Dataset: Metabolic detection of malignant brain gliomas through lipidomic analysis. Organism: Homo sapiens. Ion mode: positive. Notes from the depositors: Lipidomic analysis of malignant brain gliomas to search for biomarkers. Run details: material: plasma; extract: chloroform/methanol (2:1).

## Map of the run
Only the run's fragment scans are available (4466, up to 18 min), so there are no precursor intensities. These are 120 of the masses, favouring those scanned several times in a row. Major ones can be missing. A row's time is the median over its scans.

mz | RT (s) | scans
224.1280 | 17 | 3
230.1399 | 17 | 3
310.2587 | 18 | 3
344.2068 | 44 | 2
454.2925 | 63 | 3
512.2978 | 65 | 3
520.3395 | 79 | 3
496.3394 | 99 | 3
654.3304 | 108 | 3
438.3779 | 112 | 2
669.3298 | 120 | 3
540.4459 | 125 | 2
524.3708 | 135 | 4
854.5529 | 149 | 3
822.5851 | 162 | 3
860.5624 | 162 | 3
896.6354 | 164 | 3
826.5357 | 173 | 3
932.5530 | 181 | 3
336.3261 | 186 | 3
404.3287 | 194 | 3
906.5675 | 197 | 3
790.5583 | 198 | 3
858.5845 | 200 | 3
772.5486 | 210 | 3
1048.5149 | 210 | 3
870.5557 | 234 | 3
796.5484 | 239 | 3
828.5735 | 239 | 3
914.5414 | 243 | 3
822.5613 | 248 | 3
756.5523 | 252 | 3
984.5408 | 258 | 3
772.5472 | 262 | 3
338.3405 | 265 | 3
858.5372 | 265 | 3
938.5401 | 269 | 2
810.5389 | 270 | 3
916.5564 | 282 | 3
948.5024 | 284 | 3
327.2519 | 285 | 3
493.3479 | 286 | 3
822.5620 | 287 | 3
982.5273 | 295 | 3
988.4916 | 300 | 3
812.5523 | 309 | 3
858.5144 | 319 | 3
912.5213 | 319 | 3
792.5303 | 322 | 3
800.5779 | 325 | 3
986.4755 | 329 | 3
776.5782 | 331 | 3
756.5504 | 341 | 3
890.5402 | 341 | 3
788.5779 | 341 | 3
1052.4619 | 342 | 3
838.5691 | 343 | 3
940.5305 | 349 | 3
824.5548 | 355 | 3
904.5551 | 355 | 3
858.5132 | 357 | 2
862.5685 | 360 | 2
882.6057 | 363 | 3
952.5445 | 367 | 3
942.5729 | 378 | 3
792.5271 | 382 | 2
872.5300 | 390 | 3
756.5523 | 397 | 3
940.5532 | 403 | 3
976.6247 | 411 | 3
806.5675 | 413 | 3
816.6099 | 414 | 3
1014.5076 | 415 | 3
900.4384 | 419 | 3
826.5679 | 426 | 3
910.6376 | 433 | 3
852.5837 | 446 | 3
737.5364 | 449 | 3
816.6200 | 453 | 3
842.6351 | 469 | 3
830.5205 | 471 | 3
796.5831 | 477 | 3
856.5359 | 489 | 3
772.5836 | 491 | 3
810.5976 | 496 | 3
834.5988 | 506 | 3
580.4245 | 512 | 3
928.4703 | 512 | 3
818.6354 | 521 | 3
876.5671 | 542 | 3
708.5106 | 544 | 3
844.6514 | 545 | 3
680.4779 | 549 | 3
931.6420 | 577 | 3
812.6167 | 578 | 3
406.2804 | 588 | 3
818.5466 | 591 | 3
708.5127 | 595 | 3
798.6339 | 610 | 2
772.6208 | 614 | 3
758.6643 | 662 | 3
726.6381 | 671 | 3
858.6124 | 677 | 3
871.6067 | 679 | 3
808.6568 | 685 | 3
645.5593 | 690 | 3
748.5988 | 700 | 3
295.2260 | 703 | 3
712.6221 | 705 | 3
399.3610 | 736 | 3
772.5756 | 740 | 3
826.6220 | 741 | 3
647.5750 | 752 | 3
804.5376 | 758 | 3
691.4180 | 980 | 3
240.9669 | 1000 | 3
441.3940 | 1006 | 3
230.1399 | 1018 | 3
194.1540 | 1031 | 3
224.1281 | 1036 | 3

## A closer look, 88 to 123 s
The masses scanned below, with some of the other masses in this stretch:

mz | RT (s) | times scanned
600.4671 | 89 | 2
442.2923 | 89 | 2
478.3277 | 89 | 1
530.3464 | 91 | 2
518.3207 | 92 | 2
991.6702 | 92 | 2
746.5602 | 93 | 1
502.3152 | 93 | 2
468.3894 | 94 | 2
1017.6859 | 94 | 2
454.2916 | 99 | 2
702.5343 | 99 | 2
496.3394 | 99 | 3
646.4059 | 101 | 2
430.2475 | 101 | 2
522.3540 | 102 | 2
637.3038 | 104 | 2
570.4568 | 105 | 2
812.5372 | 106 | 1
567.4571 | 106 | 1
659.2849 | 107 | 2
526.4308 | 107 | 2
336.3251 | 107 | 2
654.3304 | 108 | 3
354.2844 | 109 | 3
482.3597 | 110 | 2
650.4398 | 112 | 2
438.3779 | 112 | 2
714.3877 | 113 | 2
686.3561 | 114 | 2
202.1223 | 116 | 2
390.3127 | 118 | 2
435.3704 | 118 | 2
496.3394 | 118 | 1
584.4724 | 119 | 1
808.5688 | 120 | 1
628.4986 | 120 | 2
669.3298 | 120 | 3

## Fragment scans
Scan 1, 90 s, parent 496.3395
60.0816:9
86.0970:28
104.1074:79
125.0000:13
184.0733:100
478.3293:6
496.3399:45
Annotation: Level 3: LPC 16:0 | C24H50NO7P | [M+H]+.
Peak formulas, by exact mass: 496.3399 precursor; 478.3293 C24H49NO6P+ (H2O lost); 125.0000 C2H6O4P+; 104.1074 C5H14NO+; 86.0970 C5H12N+; 60.0816 C3H10N+

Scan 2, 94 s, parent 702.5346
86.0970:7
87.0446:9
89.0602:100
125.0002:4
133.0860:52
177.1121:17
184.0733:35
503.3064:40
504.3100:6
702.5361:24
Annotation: Low-mass fragments fit 89.0602 C4H9O2+, 87.0446 C4H7O2+, 86.0970 C5H12N+. Commonly read as 89.0602 (polyethylene glycol unit), though other structures fit.

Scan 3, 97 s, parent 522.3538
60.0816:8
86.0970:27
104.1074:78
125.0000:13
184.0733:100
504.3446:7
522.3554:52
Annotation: Level 3: LPC 18:1 | C26H52NO7P | [M+H]+.
Peak formulas, by exact mass: 522.3554 precursor; 504.3446 C26H51NO6P+ (H2O lost); 125.0000 C2H6O4P+; 104.1074 C5H14NO+; 86.0970 C5H12N+; 60.0816 C3H10N+

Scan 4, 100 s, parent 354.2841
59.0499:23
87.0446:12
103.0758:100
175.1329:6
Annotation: Ion C17H40NO6+, likely [M+NH4]+ of C17H36O6; structure open.
Peak formulas, by exact mass: 175.1329 C9H19O3+; 103.0758 C5H11O2+; 87.0446 C4H7O2+; 59.0499 C3H7O+
Chance of each structure for C17H36O6 [M+NH4]+: CCCCOCCOCCOCOCCOCCOCCCC 0.42; something else 0.58

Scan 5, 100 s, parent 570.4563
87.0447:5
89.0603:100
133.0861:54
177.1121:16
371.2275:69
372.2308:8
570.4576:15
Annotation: Ion C29H64NO9+, likely [M+NH4]+ of C29H60O9; structure open. Likely class: Organooxygen compounds.
Peak formulas, by exact mass: 570.4576 precursor; 371.2275 C16H35O9+; 177.1121 C8H17O4+; 133.0861 C6H13O3+; 89.0603 C4H9O2+; 87.0447 C4H7O2+
Chance of each structure for C29H60O9 [M+NH4]+: CCCCCCCCCCCC(C)OCCOCCOCCOCCOCCOCCOCCOCCO 0.26; CCCCCCCCCCCCCOCCOCCOCCOCCOCCOCCOCCOCCO 0.14; CCCCCCCCCCC(CC)OCCOCCOCCOCCOCCOCCOCCOCCO (in silico) 0.04; CCCCCCC(CCCCCC)OCCOCCOCCOCCOCCOCCOCCOCCO (in silico) 0.03; something else 0.53

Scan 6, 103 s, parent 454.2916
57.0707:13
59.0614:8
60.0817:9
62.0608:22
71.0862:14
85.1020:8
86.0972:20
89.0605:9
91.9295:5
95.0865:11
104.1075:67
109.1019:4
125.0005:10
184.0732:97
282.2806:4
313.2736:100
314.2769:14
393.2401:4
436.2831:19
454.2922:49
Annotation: Ion formula C21H45NO7P+; adduct and structure open.
Peak formulas, by exact mass: 454.2922 precursor; 436.2831 C21H43NO6P+ (H2O lost); 393.2401 C19H38O6P+ (C2H7NO lost); 313.2736 C19H37O3+; 282.2806 C18H36NO+; 125.0005 C2H6O4P+; 109.1019 C8H13+; 104.1075 C5H14NO+; 95.0865 C7H11+; 89.0605 C4H9O2+; 86.0972 C5H12N+; 85.1020 C6H13+; 71.0862 C5H11+; 62.0608 C2H8NO+; 60.0817 C3H10N+; 57.0707 C4H9+

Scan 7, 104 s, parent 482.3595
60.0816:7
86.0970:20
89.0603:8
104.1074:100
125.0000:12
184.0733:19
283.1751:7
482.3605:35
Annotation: C24H52NO6P, seen as [M+H]+: LPC O-16:0.
Peak formulas, by exact mass: 482.3605 precursor; 125.0000 C2H6O4P+; 104.1074 C5H14NO+; 86.0970 C5H12N+; 60.0816 C3H10N+

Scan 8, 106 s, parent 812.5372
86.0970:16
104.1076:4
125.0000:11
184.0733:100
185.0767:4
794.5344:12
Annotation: Ion C44H79NO10P+, likely [M+H]+ of C44H78NO10P; structure open. Likely class: Glycerophospholipids.
Peak formulas, by exact mass: 794.5344 C44H77NO9P+ (H2O lost); 125.0000 C2H6O4P+; 104.1076 C5H14NO+; 86.0970 C5H12N+

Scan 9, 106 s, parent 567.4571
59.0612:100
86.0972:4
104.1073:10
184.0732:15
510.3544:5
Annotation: Ion formula C29H63N2O8+; adduct and structure open. Another ion of the same compound would help confirm this.
Peak formulas, by exact mass: 104.1073 C5H14NO+; 86.0972 C5H12N+; 59.0612 C2H7N2+

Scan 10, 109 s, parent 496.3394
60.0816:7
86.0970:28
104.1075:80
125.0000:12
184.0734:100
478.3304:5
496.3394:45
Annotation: lysophosphatidylcholine; LPC 16:0; C24H50NO7P; [M+H]+.
Peak formulas, by exact mass: 496.3394 precursor; 478.3304 C24H49NO6P+ (H2O lost); 125.0000 C2H6O4P+; 104.1075 C5H14NO+; 86.0970 C5H12N+; 60.0816 C3H10N+

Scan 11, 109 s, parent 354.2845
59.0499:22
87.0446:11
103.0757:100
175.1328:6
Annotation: Ion C17H40NO6+, likely [M+NH4]+ of C17H36O6; structure open.
Peak formulas, by exact mass: 175.1328 C9H19O3+; 103.0757 C5H11O2+; 87.0446 C4H7O2+; 59.0499 C3H7O+
Chance of each structure for C17H36O6 [M+NH4]+: CCCCOCCOCCOCOCCOCCOCCCC 0.42; something else 0.58

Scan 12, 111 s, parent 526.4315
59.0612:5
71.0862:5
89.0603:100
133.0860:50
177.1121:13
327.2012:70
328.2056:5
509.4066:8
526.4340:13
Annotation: Ion C27H60NO8+, likely [M+NH4]+ of C27H56O8; structure open.
Peak formulas, by exact mass: 526.4340 precursor; 509.4066 C27H57O8+ (NH3 lost); 327.2012 C14H31O8+; 71.0862 C5H11+
Chance of each structure for C27H56O8 [M+NH4]+: CCCCCCCCCCCCCOCCOCCOCCOCCOCCOCCOCCO 0.19; CCCCCCCCCCCC(C)OCCOCCOCCOCCOCCOCCOCCO (in silico) 0.10; something else 0.71

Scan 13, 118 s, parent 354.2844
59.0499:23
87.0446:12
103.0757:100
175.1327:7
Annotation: Ion C17H40NO6+, likely [M+NH4]+ of C17H36O6; structure open. Likely class: Organooxygen compounds.
Peak formulas, by exact mass: 175.1327 C9H19O3+; 103.0757 C5H11O2+; 87.0446 C4H7O2+; 59.0499 C3H7O+
Chance of each structure for C17H36O6 [M+NH4]+: CCCCOCCOCCOCOCCOCCOCCCC 0.42; something else 0.58

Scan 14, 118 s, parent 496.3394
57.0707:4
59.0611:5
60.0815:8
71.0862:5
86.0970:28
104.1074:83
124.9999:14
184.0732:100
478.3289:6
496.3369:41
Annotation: Level 3: LPC 16:0 | C24H50NO7P | [M+H]+.
Peak formulas, by exact mass: 496.3369 precursor; 478.3289 C24H49NO6P+ (H2O lost); 124.9999 C2H6O4P+; 104.1074 C5H14NO+; 86.0970 C5H12N+; 71.0862 C5H11+; 60.0815 C3H10N+; 57.0707 C4H9+

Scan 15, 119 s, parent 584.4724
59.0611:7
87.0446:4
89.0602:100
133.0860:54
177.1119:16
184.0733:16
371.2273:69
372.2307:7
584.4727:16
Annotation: [M+NH4]+ of C30H62O9; a weak lead is CCCCCCCCCCCCCCOCCOCCOCCOCCOCCOCCOCCOCCO or something close to it. Likely class: Organooxygen compounds.
Peak formulas, by exact mass: 584.4727 precursor; 371.2273 C16H35O9+; 177.1119 C8H17O4+; 133.0860 C6H13O3+; 89.0602 C4H9O2+; 87.0446 C4H7O2+

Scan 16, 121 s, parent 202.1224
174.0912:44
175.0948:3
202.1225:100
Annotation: [M+H]+ of C13H15NO; best candidate, uncertain: 6-ethoxy-2,4-dimethylquinoline, CCOc1ccc2nc(C)cc(C)c2c1.
Peak formulas, by exact mass: 202.1225 precursor; 174.0912 C11H12NO+ (C2H4 lost)
Chance of each structure for C13H15NO [M+H]+: 6-ethoxy-2,4-dimethylquinoline, CCOc1ccc2nc(C)cc(C)c2c1 0.66; something else 0.34

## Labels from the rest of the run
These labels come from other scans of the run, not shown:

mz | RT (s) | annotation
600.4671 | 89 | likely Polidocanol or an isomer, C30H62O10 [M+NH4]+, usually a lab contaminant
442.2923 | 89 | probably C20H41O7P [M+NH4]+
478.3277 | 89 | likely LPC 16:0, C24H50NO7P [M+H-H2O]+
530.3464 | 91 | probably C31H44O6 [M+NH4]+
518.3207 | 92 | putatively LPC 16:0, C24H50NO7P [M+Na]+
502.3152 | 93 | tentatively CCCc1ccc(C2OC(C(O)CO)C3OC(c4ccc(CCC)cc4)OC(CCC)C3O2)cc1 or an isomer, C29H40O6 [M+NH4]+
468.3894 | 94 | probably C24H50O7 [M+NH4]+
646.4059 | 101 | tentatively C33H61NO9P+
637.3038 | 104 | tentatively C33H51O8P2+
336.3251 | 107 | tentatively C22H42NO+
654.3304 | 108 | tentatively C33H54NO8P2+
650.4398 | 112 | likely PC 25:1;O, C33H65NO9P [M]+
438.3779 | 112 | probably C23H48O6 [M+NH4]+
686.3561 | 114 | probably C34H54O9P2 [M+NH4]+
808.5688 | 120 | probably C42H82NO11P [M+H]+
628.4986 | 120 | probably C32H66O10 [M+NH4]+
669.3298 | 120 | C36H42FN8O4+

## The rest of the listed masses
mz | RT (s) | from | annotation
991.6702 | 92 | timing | probably [2M+H]+ of the molecule that gives 518.3207 (putatively LPC 16:0)
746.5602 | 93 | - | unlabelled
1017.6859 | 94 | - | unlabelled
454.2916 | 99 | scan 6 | C21H45NO7P+
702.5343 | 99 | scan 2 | unlabelled
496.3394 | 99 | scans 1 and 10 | LPC 16:0, C24H50NO7P [M+H]+
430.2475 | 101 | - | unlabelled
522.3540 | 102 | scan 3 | LPC 18:1, C26H52NO7P [M+H]+
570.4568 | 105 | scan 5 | probably C29H60O9 [M+NH4]+
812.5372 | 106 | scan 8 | probably C44H78NO10P [M+H]+
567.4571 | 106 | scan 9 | probably C29H63N2O8+
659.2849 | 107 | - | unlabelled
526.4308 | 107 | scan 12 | probably C27H56O8 [M+NH4]+
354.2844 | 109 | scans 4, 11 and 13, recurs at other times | probably C17H36O6 [M+NH4]+ (perhaps background, or a peak's tail)
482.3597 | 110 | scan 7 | putatively LPC O-16:0, C24H52NO6P [M+H]+
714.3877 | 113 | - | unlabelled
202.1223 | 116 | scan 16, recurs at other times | tentatively 6-ethoxy-2,4-dimethylquinoline, C13H15NO [M+H]+ (perhaps background, or a peak's tail)
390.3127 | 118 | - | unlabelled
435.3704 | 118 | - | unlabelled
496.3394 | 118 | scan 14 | LPC 16:0, C24H50NO7P [M+H]+
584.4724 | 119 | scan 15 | tentatively CCCCCCCCCCCCCCOCCOCCOCCOCCOCCOCCOCCOCCO or an isomer, C30H62O9 [M+NH4]+, usually a lab contaminant

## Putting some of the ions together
- At 92 s, 2 masses probably come from one molecule, putatively LPC 16:0 (C24H50NO7P): 518.3207 [M+Na]+ and 991.6702 [2M+H]+.